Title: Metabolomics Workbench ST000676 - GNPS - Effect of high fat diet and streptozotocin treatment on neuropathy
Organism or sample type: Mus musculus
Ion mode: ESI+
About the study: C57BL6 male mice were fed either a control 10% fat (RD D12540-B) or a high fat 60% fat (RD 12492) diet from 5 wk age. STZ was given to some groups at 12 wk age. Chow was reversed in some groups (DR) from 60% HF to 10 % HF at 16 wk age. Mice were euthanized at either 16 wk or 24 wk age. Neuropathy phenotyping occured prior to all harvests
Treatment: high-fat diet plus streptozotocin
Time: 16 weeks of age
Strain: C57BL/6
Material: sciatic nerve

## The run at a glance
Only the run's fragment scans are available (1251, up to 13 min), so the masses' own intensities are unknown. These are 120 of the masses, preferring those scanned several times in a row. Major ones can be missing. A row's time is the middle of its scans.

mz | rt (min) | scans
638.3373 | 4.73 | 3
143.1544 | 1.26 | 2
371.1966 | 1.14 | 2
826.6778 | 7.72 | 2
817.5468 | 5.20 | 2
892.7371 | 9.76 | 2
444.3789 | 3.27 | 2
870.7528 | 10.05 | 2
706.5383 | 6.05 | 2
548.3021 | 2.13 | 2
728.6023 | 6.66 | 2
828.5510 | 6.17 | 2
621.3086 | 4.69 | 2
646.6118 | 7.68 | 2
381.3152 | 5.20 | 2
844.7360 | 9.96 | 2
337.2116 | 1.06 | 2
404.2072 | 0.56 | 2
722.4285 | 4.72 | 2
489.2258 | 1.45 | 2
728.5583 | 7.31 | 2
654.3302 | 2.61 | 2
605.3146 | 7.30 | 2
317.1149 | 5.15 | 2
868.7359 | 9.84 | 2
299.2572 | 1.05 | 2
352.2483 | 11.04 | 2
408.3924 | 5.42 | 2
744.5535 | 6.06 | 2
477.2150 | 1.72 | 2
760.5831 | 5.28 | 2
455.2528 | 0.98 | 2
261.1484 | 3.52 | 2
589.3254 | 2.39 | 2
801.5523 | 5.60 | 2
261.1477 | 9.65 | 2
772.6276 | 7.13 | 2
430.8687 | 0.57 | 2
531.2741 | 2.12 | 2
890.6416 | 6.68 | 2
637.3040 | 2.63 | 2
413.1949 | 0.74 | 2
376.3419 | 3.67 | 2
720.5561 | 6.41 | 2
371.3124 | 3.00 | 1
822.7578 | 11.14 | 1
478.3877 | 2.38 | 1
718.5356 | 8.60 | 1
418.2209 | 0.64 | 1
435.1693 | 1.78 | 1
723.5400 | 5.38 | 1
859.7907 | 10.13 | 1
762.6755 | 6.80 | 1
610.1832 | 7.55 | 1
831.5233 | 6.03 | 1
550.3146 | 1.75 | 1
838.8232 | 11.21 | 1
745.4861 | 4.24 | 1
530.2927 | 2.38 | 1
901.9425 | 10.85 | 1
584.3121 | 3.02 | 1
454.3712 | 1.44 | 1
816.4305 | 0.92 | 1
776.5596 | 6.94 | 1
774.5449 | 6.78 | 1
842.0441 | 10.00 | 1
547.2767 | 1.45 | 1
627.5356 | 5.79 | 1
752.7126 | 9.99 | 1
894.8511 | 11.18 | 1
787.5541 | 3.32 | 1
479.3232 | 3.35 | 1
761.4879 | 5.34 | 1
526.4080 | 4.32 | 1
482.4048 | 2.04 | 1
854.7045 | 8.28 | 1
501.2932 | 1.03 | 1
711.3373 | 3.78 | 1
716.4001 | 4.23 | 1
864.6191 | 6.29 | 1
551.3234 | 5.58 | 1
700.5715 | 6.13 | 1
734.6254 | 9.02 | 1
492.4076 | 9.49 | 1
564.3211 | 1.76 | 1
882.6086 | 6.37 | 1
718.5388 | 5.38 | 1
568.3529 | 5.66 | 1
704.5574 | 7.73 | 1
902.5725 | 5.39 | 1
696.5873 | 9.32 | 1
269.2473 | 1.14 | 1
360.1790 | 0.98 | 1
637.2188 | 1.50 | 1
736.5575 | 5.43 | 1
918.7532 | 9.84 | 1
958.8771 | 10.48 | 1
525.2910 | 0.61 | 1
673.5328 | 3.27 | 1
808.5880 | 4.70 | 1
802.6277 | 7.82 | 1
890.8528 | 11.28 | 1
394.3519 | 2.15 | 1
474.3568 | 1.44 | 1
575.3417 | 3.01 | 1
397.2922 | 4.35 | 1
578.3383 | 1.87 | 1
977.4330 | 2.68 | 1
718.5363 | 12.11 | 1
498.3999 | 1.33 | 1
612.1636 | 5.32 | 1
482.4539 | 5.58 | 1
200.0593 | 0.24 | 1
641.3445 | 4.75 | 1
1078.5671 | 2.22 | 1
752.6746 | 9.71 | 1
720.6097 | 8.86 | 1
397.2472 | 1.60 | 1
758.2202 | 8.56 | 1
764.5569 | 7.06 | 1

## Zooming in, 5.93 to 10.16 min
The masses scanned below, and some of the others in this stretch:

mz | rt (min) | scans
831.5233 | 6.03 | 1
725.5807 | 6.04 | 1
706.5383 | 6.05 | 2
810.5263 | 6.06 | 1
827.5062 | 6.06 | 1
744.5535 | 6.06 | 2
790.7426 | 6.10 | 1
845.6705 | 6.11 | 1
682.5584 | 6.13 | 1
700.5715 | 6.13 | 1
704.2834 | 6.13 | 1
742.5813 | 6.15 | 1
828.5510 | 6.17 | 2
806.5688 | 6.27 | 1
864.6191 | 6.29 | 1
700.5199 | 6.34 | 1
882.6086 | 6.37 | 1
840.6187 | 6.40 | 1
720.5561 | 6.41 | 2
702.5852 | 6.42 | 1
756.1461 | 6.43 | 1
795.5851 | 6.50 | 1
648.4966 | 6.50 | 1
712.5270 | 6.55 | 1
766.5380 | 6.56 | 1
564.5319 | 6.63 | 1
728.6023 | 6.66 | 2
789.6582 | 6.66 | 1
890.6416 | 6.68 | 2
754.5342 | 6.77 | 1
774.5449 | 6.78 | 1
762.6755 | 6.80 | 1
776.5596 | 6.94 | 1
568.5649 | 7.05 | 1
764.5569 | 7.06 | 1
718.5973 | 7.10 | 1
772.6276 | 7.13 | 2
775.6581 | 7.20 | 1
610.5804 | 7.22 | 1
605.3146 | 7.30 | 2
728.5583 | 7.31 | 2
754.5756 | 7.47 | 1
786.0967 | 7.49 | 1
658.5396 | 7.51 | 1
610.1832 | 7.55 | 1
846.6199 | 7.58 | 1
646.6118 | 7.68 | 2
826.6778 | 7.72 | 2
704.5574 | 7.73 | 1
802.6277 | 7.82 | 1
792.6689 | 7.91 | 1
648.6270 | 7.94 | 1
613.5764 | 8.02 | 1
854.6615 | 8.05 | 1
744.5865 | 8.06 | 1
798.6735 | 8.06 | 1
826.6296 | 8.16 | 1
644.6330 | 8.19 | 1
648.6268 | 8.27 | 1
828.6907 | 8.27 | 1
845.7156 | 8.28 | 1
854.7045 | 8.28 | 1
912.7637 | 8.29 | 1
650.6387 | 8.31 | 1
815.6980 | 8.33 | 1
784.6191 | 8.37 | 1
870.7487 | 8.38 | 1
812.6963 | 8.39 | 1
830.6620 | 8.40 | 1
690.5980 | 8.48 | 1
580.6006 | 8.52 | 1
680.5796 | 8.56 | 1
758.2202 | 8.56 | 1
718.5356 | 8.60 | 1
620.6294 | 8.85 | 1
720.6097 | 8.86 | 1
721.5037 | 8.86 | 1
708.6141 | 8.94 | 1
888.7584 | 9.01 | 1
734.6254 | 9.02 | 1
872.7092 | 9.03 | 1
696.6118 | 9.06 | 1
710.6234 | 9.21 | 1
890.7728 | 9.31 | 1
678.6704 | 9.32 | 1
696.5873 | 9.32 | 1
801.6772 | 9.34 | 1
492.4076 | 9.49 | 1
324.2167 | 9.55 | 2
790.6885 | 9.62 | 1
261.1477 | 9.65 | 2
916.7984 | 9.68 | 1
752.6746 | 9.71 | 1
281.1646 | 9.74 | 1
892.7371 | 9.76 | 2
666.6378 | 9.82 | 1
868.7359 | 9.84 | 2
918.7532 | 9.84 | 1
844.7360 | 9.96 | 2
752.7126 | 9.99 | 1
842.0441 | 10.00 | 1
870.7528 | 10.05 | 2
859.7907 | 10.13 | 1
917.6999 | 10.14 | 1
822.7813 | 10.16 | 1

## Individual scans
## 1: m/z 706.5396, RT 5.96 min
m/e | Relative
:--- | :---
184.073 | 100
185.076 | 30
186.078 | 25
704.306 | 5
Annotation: PC 30:0, C38H76NO8P, [M+H]+; phosphatidylcholine by its class-specific fragments.
Fragment ions:
  184.073 = C5H15NO4P+

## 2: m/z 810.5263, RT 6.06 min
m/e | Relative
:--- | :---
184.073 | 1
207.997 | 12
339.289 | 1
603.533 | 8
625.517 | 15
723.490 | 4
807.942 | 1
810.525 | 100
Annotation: Lipid: PS 38:5 (C44H76NO10P, [M+H]+).
Fragment ions:
  810.525 = C44H77NO10P+ precursor
  603.533 = C39H71O4+
  339.289 = C21H39O3+

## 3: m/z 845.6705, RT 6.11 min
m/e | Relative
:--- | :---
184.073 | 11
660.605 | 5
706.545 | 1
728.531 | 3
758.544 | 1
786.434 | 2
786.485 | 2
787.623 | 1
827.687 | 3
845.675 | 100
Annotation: Ion formula probably C47H94N2O8P+.
Fragment ions:
  845.675 = C47H94N2O8P+ precursor
  787.623 = C45H88O8P+ (loss of C2H6N2)
  728.531 = C41H77O8P+•
  184.073 = C5H15NO4P+

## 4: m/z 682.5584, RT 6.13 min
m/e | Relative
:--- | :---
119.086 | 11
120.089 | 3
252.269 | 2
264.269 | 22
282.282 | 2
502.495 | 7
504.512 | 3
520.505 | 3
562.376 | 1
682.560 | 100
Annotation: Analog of HexCer 36:2;O2; mass difference -44.0262, -C2H4O. That gives C40H75NO7 ([M+H]+). The link is tentative.
Fragment ions:
  682.560 = C40H76NO7+ precursor
  520.505 = C34H66NO2+
  504.512 = C34H66NO+
  502.495 = C34H64NO+
  264.269 = C18H34N+
  252.269 = C17H34N+

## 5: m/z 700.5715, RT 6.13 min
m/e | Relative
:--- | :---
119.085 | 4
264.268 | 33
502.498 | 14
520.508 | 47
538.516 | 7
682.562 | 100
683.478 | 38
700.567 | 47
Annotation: Lipid: HexCer 18:1;O2/16:0 (C40H77NO8, [M+H]+).
Fragment ions:
  700.567 = C40H78NO8+ precursor
  682.562 = C40H76NO7+ (loss of H2O)
  538.516 = C34H68NO3+
  520.508 = C34H66NO2+
  502.498 = C34H64NO+
  264.268 = C18H34N+
  119.085 = C9H11+

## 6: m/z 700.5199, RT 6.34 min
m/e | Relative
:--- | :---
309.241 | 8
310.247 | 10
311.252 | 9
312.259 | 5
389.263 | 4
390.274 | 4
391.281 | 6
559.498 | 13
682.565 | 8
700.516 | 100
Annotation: Ion formula probably C39H73NO7P+. The selected precursor is its M+2 isotope peak.

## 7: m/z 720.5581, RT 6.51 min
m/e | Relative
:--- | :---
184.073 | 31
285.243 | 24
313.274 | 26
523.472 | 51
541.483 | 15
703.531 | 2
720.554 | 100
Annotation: Fragments are those of a monogalactosyldiacylglycerol. Mass fits MGDG 14:0_16:0, C39H74O10, as [M+NH4]+.
Fragment ions:
  720.554 = C39H78NO10+ precursor
  703.531 = C39H75O10+ (loss of NH3)
  541.483 = C33H65O5+
  523.472 = C33H63O4+
  313.274 = C19H37O3+
  285.243 = C17H33O3+

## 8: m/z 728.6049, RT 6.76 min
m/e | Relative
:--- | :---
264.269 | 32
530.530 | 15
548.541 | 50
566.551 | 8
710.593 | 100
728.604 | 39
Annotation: hexosylceramide; HexCer 18:1;O2/18:0; C42H81NO8; [M+H]+.
Fragment ions:
  728.604 = C42H82NO8+ precursor
  710.593 = C42H80NO7+ (loss of H2O)
  566.551 = C36H72NO3+
  548.541 = C36H70NO2+
  530.530 = C36H68NO+
  264.269 = C18H34N+

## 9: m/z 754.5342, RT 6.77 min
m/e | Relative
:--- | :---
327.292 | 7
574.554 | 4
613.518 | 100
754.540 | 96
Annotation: PE 37:4, C42H76NO8P, [M+H]+; phosphatidylethanolamine by its class-specific fragments.
Fragment ions:
  754.540 = C42H77NO8P+ precursor
  613.518 = C40H69O4+
  574.554 = C38H72NO2+

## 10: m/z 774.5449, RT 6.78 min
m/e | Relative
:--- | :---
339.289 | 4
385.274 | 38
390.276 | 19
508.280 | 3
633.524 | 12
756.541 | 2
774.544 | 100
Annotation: C45H77NO7P+; most likely C45H76NO7P as [M+H]+. No structure assigned.
Fragment ions:
  774.544 = C45H77NO7P+ precursor
  633.524 = C43H69O3+
  508.280 = C27H43NO6P+
  339.289 = C21H39O3+

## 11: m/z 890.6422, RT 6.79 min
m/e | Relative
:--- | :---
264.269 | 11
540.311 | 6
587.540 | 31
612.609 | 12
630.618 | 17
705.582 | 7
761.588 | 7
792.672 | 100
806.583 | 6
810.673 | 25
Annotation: C48H92NO11S+; most likely C48H91NO11S as [M+H]+. No structure assigned. Class: Sphingolipids.
Fragment ions:
  806.583 = C43H84NO10S+ (loss of C5H8O)
  792.672 = C48H90NO7+ (loss of H2O4S)
  761.588 = C46H81O8+
  630.618 = C42H80NO2+
  264.269 = C18H34N+

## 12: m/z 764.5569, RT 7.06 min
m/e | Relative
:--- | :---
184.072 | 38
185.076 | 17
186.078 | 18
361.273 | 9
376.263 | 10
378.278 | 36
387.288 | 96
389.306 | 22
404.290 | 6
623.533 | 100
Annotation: Composition C44H79NO7P+; not identified further. Class: Glycerophospholipids.
Fragment ions:
  404.290 = C21H43NO4P+
  389.306 = C25H41O3+
  387.288 = C25H39O3+
  361.273 = C23H37O3+
  184.072 = C5H15NO4P+

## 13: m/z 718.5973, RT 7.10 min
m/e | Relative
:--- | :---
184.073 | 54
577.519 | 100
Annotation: Ion formula probably C40H82N2O6P+. The selected precursor is its M+1 isotope peak.

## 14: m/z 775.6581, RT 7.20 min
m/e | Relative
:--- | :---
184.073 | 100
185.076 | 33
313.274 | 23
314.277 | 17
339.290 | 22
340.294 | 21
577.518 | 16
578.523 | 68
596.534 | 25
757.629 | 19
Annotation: Ion formula probably C44H90N2O6P+. The selected precursor is its M+2 isotope peak.

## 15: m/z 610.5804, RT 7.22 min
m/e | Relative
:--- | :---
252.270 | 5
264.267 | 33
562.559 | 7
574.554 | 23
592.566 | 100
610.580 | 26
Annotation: [M+H]+ of C38H75NO4. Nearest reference: Cer 38:1;O3; the fit is partial. (ceramide).
Fragment ions:
  610.580 = C38H76NO4+ precursor
  592.566 = C38H74NO3+ (loss of H2O)
  562.559 = C37H72NO2+ (loss of CH4O2)
  264.267 = C18H34N+
  252.270 = C17H34N+

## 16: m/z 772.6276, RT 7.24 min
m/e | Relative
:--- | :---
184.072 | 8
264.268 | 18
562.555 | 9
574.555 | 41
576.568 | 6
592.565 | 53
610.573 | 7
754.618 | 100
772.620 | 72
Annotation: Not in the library, but it fragments like HexCer 35:1;O2 offset by +58.0419 = +C3H6O. So [M+H]+ of C44H85NO9. Treat the relationship as a lead only.
Fragment ions:
  754.618 = C44H84NO8+ (loss of H2O)
  592.565 = C38H74NO3+
  576.568 = C38H74NO2+
  574.555 = C38H72NO2+
  562.555 = C37H72NO2+
  264.268 = C18H34N+

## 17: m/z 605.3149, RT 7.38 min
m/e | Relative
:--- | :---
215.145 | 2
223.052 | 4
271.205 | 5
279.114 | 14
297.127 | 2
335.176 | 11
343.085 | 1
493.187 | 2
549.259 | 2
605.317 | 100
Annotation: Putatively Bis (2,4-di-tert-butylphenyl) pentaerythritol diphosphite (C33H50O6P2, [M+H]+): CC(C)(C)c1ccc(OP2OCC3(CO2)COP(Oc2ccc(C(C)(C)C)cc2C(C)(C)C)OC3)c(C(C)(C)C)c1.
Fragment ions:
  605.317 = C33H51O6P2+ precursor
  297.127 = C22H17O+
  271.205 = C19H27O+
  223.052 = C11H12O3P+

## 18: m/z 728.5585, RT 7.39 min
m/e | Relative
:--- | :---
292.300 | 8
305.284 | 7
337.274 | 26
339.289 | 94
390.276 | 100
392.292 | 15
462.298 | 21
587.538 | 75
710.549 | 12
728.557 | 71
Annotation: C41H79NO7P+; most likely C41H78NO7P as [M+H]+. No structure assigned. Class: Glycerophospholipids.
Fragment ions:
  728.557 = C41H79NO7P+ precursor
  710.549 = C41H77NO6P+ (loss of H2O)
  587.538 = C39H71O3+
  462.298 = C23H45NO6P+
  339.289 = C21H39O3+
  337.274 = C21H37O3+
  305.284 = C21H37O+
  292.300 = C20H38N+

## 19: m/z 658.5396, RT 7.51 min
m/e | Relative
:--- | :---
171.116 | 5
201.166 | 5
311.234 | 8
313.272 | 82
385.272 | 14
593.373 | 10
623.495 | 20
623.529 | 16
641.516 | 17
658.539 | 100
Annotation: Ion formula probably C41H72NO5+.
Fragment ions:
  658.539 = C41H72NO5+ precursor
  641.516 = C41H69O5+ (loss of NH3)
  623.529 = C41H69NO3+•
  385.272 = C25H37O3+
  313.272 = C19H37O3+
  171.116 = C13H15+

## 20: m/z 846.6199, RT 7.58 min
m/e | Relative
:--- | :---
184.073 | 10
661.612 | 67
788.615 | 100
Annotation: C46H89NO10P+; most likely C46H88NO10P as [M+H]+. No structure assigned. Class: Glycerophospholipids.
Fragment ions:
  788.615 = C44H87NO8P+ (loss of C2H2O2)
  661.612 = C43H81O4+
  184.073 = C5H15NO4P+

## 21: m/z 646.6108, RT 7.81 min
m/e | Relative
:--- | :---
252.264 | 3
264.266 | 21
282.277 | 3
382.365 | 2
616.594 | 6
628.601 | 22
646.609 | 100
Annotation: Cer 18:1;O2/24:2, C42H79NO3, [M+H]+; ceramide by its class-specific fragments.
Fragment ions:
  646.609 = C42H80NO3+ precursor
  628.601 = C42H78NO2+ (loss of H2O)
  382.365 = C24H48NO2+

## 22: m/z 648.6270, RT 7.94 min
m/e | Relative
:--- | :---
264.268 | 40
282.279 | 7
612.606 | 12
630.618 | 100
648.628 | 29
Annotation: Cer 18:1;O2/24:1, C42H81NO3, [M+H]+; ceramide by its class-specific fragments.
Fragment ions:
  648.628 = C42H82NO3+ precursor
  630.618 = C42H80NO2+ (loss of H2O)
  612.606 = C42H78NO+ (loss of 2 H2O)
  282.279 = C18H36NO+
  264.268 = C18H34N+

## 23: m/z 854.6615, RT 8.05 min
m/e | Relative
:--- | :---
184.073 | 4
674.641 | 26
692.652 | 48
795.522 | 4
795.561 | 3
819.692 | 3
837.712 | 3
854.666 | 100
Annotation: Ion formula probably C47H93NNaO10+. This ion alone may not settle the call.

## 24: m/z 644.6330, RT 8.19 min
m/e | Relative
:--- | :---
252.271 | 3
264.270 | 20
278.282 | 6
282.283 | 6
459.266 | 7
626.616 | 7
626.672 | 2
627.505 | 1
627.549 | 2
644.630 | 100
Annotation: Level 4: C43H82NO2+.
Fragment ions:
  644.630 = C43H82NO2+ precursor
  264.270 = C18H34N+

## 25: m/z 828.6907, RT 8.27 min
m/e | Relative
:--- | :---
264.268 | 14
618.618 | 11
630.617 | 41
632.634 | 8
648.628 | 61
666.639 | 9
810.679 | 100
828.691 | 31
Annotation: Composition C48H94NO9+; not identified further. Class: Sphingolipids.
Fragment ions:
  828.691 = C48H94NO9+ precursor
  810.679 = C48H92NO8+ (loss of H2O)
  666.639 = C42H84NO4+
  648.628 = C42H82NO3+
  632.634 = C42H82NO2+
  630.617 = C42H80NO2+
  618.618 = C41H80NO2+
  264.268 = C18H34N+

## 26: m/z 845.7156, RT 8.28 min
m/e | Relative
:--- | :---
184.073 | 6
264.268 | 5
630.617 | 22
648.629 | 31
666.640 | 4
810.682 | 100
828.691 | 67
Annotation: C48H97N2O9+; most likely C48H93NO9 as [M+NH4]+. No structure assigned. Class: Sphingolipids.
Fragment ions:
  828.691 = C48H94NO9+ (loss of NH3)
  810.682 = C48H92NO8+ (loss of H2O + NH3)
  666.640 = C42H84NO4+
  648.629 = C42H82NO3+
  264.268 = C18H34N+

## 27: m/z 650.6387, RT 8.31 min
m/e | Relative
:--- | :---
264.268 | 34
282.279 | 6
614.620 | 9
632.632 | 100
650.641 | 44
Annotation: C42H84NO3+; most likely C42H83NO3 as [M+H]+. No structure assigned.
Fragment ions:
  650.641 = C42H84NO3+ precursor
  632.632 = C42H82NO2+ (loss of H2O)
  614.620 = C42H80NO+ (loss of 2 H2O)
  282.279 = C18H36NO+
  264.268 = C18H34N+

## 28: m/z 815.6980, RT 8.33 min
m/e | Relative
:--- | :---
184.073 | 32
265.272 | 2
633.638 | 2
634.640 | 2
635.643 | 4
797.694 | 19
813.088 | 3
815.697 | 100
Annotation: Lipid: SM 42:1;O2 (C47H95N2O6P, [M+H]+).
Fragment ions:
  815.697 = C47H96N2O6P+ precursor
  797.694 = C47H94N2O5P+ (loss of H2O)
  635.643 = C41H83N2O2+
  184.073 = C5H15NO4P+

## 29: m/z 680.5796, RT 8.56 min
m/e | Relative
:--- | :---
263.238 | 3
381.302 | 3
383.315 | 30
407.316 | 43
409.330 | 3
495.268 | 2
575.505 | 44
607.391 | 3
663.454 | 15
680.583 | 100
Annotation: Ion formula probably C41H78NO6+.
Fragment ions:
  680.583 = C41H78NO6+ precursor
  575.505 = C37H67O4+
  409.330 = C25H45O4+
  407.316 = C25H43O4+
  383.315 = C23H43O4+
  381.302 = C23H41O4+
  263.238 = C18H31O+

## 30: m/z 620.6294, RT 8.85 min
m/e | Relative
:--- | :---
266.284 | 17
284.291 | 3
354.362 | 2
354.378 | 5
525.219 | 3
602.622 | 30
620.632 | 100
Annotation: Composition C41H82NO2+; not identified further. Class: Sphingolipids.
Fragment ions:
  620.632 = C41H82NO2+ precursor
  602.622 = C41H80NO+ (loss of H2O)
  266.284 = C18H36N+
Possible structures for C41H81NO2 [M+H]+ (probability):
  CCCCCCCCCCCCCC=CC(O)C(C)NC(=O)CCCCCCCCCCCCCCCCCCCCCC (in silico), p=21%
  not listed, p=79%

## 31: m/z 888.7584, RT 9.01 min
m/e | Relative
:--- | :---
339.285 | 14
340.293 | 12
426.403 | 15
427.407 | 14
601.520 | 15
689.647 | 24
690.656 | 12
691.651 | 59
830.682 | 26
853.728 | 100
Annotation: Composition C55H102NO7+; not identified further. Class: Glycerolipids.
Fragment ions:
  853.728 = C55H97O6+ (loss of H2O + NH3)
  830.682 = C51H92NO7+ (loss of C4H10)
  689.647 = C45H85O4+
  601.520 = C39H69O4+

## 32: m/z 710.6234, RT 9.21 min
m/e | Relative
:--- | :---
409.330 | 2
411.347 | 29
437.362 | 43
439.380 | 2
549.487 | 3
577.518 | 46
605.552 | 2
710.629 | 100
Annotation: [M+NH4]+ of C43H80O6. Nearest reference: TG 40:1; the fit is partial.
Fragment ions:
  710.629 = C43H84NO6+ precursor
  577.518 = C37H69O4+
  549.487 = C35H65O4+
  439.380 = C27H51O4+
  437.362 = C27H49O4+
  411.347 = C25H47O4+
  409.330 = C25H45O4+

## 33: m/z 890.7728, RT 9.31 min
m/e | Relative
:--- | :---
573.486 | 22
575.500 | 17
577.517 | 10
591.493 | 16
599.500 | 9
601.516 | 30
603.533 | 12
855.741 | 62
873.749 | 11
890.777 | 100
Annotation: Ion formula probably C55H104NO7+.
Fragment ions:
  890.777 = C55H104NO7+ precursor
  873.749 = C55H101O7+ (loss of NH3)
  855.741 = C55H99O6+ (loss of H2O + NH3)
  603.533 = C39H71O4+
  601.516 = C39H69O4+
  577.517 = C37H69O4+
  575.500 = C37H67O4+
  573.486 = C37H65O4+

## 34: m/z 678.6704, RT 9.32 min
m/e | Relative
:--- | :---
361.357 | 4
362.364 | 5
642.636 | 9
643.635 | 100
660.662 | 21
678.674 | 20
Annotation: A weak lead: Cer 44:1;O2, C44H87NO3, [M+H]+.
Fragment ions:
  678.674 = C44H88NO3+ precursor
  660.662 = C44H86NO2+ (loss of H2O)
  643.635 = C44H83O2+ (loss of H2O + NH3)

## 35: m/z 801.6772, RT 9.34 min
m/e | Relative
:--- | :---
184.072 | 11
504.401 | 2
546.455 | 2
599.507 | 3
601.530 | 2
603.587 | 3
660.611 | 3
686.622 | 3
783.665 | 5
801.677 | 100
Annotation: Neutral losses: H2O to 783.665.

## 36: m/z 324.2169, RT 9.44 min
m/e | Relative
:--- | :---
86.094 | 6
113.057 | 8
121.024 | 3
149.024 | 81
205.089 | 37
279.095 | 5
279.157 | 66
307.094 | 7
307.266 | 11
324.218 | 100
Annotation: Composition C18H30NO4+; not identified further.
Fragment ions:
  324.218 = C18H30NO4+ precursor
  279.157 = C16H23O4+ (loss of C2H7N)
  149.024 = C8H5O3+

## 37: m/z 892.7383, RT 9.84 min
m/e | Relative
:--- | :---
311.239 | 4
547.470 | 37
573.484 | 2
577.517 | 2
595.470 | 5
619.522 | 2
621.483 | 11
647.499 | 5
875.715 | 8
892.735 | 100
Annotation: [M+NH4]+ of TG 54:8, C57H94O6 (rule-based lipid annotation). Sum composition; the individual chains are not resolved.
Fragment ions:
  892.735 = C57H98NO6+ precursor
  875.715 = C57H95O6+ (loss of NH3)
  647.499 = C43H67O4+
  621.483 = C41H65O4+
  595.470 = C39H63O4+
  577.517 = C37H69O4+
  573.484 = C37H65O4+
  547.470 = C35H63O4+

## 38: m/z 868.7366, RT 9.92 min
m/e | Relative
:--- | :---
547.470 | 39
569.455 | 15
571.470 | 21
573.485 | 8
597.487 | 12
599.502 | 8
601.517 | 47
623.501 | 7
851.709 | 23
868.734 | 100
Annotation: triacylglycerol; TG 52:6; C55H94O6; [M+NH4]+. Only the total of carbons and double bonds is known.
Fragment ions:
  868.734 = C55H98NO6+ precursor
  851.709 = C55H95O6+ (loss of NH3)
  623.501 = C41H67O4+
  601.517 = C39H69O4+
  599.502 = C39H67O4+
  597.487 = C39H65O4+
  573.485 = C37H65O4+
  571.470 = C37H63O4+
  569.455 = C37H61O4+
  547.470 = C35H63O4+

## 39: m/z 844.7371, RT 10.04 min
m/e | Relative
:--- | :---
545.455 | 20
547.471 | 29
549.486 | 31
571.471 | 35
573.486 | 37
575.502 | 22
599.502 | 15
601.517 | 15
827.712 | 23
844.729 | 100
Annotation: Level 3: TG 50:4 | C53H94O6 | [M+NH4]+. Only the total of carbons and double bonds is known.
Fragment ions:
  844.729 = C53H98NO6+ precursor
  827.712 = C53H95O6+ (loss of NH3)
  601.517 = C39H69O4+
  599.502 = C39H67O4+
  575.502 = C37H67O4+
  573.486 = C37H65O4+
  571.471 = C37H63O4+
  549.486 = C35H65O4+
  547.471 = C35H63O4+
  545.455 = C35H61O4+

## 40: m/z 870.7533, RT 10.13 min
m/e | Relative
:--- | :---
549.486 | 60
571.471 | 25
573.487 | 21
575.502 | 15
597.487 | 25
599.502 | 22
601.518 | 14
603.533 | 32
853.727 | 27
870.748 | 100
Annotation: Lipid: TG 52:5 (C55H96O6, [M+NH4]+).
Fragment ions:
  870.748 = C55H100NO6+ precursor
  853.727 = C55H97O6+ (loss of NH3)
  603.533 = C39H71O4+
  601.518 = C39H69O4+
  599.502 = C39H67O4+
  597.487 = C39H65O4+
  575.502 = C37H67O4+
  573.487 = C37H65O4+
  571.471 = C37H63O4+
  549.486 = C35H65O4+

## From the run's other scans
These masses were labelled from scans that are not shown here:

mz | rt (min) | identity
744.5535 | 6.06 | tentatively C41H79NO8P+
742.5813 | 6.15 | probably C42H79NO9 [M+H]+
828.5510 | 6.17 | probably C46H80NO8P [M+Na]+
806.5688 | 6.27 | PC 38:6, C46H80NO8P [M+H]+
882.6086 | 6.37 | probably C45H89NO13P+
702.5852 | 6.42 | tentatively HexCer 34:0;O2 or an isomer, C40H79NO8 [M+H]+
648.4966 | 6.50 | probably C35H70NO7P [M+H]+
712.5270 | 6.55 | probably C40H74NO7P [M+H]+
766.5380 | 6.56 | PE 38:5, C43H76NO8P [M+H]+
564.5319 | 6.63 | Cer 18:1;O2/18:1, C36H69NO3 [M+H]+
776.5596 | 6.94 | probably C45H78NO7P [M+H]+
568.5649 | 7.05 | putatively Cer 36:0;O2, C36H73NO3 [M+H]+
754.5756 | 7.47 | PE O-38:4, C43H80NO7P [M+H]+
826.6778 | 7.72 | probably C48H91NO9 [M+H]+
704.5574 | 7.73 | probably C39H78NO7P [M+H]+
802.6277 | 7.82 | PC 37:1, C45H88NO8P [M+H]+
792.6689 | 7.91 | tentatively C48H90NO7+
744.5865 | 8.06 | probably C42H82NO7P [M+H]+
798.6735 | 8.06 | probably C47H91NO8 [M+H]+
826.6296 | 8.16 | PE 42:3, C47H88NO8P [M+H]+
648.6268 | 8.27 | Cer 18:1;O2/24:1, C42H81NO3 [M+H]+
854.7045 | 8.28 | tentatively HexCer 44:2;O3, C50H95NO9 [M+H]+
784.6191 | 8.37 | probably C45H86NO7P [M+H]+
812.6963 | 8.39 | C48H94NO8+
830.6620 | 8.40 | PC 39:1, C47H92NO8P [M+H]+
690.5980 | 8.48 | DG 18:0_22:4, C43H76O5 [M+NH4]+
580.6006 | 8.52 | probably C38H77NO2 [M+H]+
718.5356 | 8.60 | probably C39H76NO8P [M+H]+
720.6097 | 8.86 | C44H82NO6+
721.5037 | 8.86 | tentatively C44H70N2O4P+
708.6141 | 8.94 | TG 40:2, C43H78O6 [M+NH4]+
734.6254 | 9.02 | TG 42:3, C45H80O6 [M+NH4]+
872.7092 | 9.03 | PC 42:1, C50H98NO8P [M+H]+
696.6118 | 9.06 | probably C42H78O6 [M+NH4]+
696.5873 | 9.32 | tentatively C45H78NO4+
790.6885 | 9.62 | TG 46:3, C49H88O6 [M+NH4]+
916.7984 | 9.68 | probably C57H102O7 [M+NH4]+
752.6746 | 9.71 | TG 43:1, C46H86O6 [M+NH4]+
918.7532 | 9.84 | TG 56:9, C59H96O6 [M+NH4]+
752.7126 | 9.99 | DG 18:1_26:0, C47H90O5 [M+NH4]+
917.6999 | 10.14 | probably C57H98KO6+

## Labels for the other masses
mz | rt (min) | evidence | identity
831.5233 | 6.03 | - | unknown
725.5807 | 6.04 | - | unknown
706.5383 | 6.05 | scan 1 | PC 30:0, C38H76NO8P [M+H]+
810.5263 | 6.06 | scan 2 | PS 38:5, C44H76NO10P [M+H]+
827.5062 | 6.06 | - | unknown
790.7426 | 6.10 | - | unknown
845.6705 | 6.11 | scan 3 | tentatively C47H94N2O8P+
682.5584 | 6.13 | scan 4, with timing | probably [M+H-H2O]+ of the molecule that gives 700.5715 (HexCer 18:1;O2/16:0)
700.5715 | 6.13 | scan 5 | HexCer 18:1;O2/16:0, C40H77NO8 [M+H]+
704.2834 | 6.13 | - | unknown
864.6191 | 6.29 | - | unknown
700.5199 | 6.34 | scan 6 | perhaps an isotope peak of C39H73NO7P+
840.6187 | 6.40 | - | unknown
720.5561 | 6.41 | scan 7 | MGDG 14:0_16:0, C39H74O10 [M+NH4]+
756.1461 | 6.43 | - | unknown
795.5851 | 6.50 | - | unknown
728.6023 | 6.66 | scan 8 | HexCer 18:1;O2/18:0, C42H81NO8 [M+H]+
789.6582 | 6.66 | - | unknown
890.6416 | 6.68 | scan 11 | probably C48H91NO11S [M+H]+
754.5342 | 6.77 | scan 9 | PE 37:4, C42H76NO8P [M+H]+
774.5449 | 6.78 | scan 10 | probably C45H76NO7P [M+H]+
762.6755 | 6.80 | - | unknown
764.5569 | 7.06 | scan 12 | C44H79NO7P+
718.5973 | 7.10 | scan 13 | perhaps an isotope peak of C40H82N2O6P+
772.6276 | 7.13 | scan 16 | probably C44H85NO9 [M+H]+
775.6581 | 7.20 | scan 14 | perhaps an isotope peak of C44H90N2O6P+
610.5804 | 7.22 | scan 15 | tentatively Cer 38:1;O3 or an isomer, C38H75NO4 [M+H]+
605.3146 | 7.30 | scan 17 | putatively Bis (2,4-di-tert-butylphenyl) pentaerythritol diphosphite, C33H50O6P2 [M+H]+, usually a lab contaminant
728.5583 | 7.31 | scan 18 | probably C41H78NO7P [M+H]+
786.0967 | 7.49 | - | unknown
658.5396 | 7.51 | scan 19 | tentatively C41H72NO5+
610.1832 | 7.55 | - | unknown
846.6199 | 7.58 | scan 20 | probably C46H88NO10P [M+H]+
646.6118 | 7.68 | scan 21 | Cer 18:1;O2/24:2, C42H79NO3 [M+H]+
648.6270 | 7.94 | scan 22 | Cer 18:1;O2/24:1, C42H81NO3 [M+H]+
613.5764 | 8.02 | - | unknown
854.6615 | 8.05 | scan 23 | tentatively C47H93NNaO10+
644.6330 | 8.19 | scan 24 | C43H82NO2+
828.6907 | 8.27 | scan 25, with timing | probably [M+H]+ of the molecule that gives 845.7156 (C48H93NO9)
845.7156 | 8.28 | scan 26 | probably C48H93NO9 [M+NH4]+
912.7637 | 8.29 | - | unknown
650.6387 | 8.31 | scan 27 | probably C42H83NO3 [M+H]+
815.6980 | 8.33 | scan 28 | SM 42:1;O2, C47H95N2O6P [M+H]+
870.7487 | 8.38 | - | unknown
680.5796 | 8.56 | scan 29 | tentatively C41H78NO6+
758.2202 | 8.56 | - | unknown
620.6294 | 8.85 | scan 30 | C41H82NO2+
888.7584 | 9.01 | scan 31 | C55H102NO7+
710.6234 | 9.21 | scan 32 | tentatively TG 40:1 or an isomer, C43H80O6 [M+NH4]+
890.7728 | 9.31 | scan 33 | tentatively C55H104NO7+
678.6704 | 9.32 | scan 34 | tentatively Cer 44:1;O2, C44H87NO3 [M+H]+
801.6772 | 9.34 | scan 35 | unknown
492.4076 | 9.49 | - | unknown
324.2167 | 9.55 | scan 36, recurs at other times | C18H30NO4+ (perhaps background, or a peak's tail)
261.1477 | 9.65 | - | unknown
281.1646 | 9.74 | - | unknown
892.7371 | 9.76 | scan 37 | TG 54:8, C57H94O6 [M+NH4]+
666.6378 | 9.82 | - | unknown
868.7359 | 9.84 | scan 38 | TG 52:6, C55H94O6 [M+NH4]+
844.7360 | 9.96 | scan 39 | TG 50:4, C53H94O6 [M+NH4]+
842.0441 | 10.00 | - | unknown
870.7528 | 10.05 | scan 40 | TG 52:5, C55H96O6 [M+NH4]+
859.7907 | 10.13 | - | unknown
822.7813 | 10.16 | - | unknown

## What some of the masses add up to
- At 6.13 min, 2 masses probably come from one molecule, HexCer 18:1;O2/16:0 (C40H77NO8): 700.5715 [M+H]+ and 682.5584 [M+H-H2O]+.
- At 8.28 min, 2 masses probably come from one molecule, C48H93NO9: 845.7156 [M+NH4]+ and 828.6907 [M+H]+.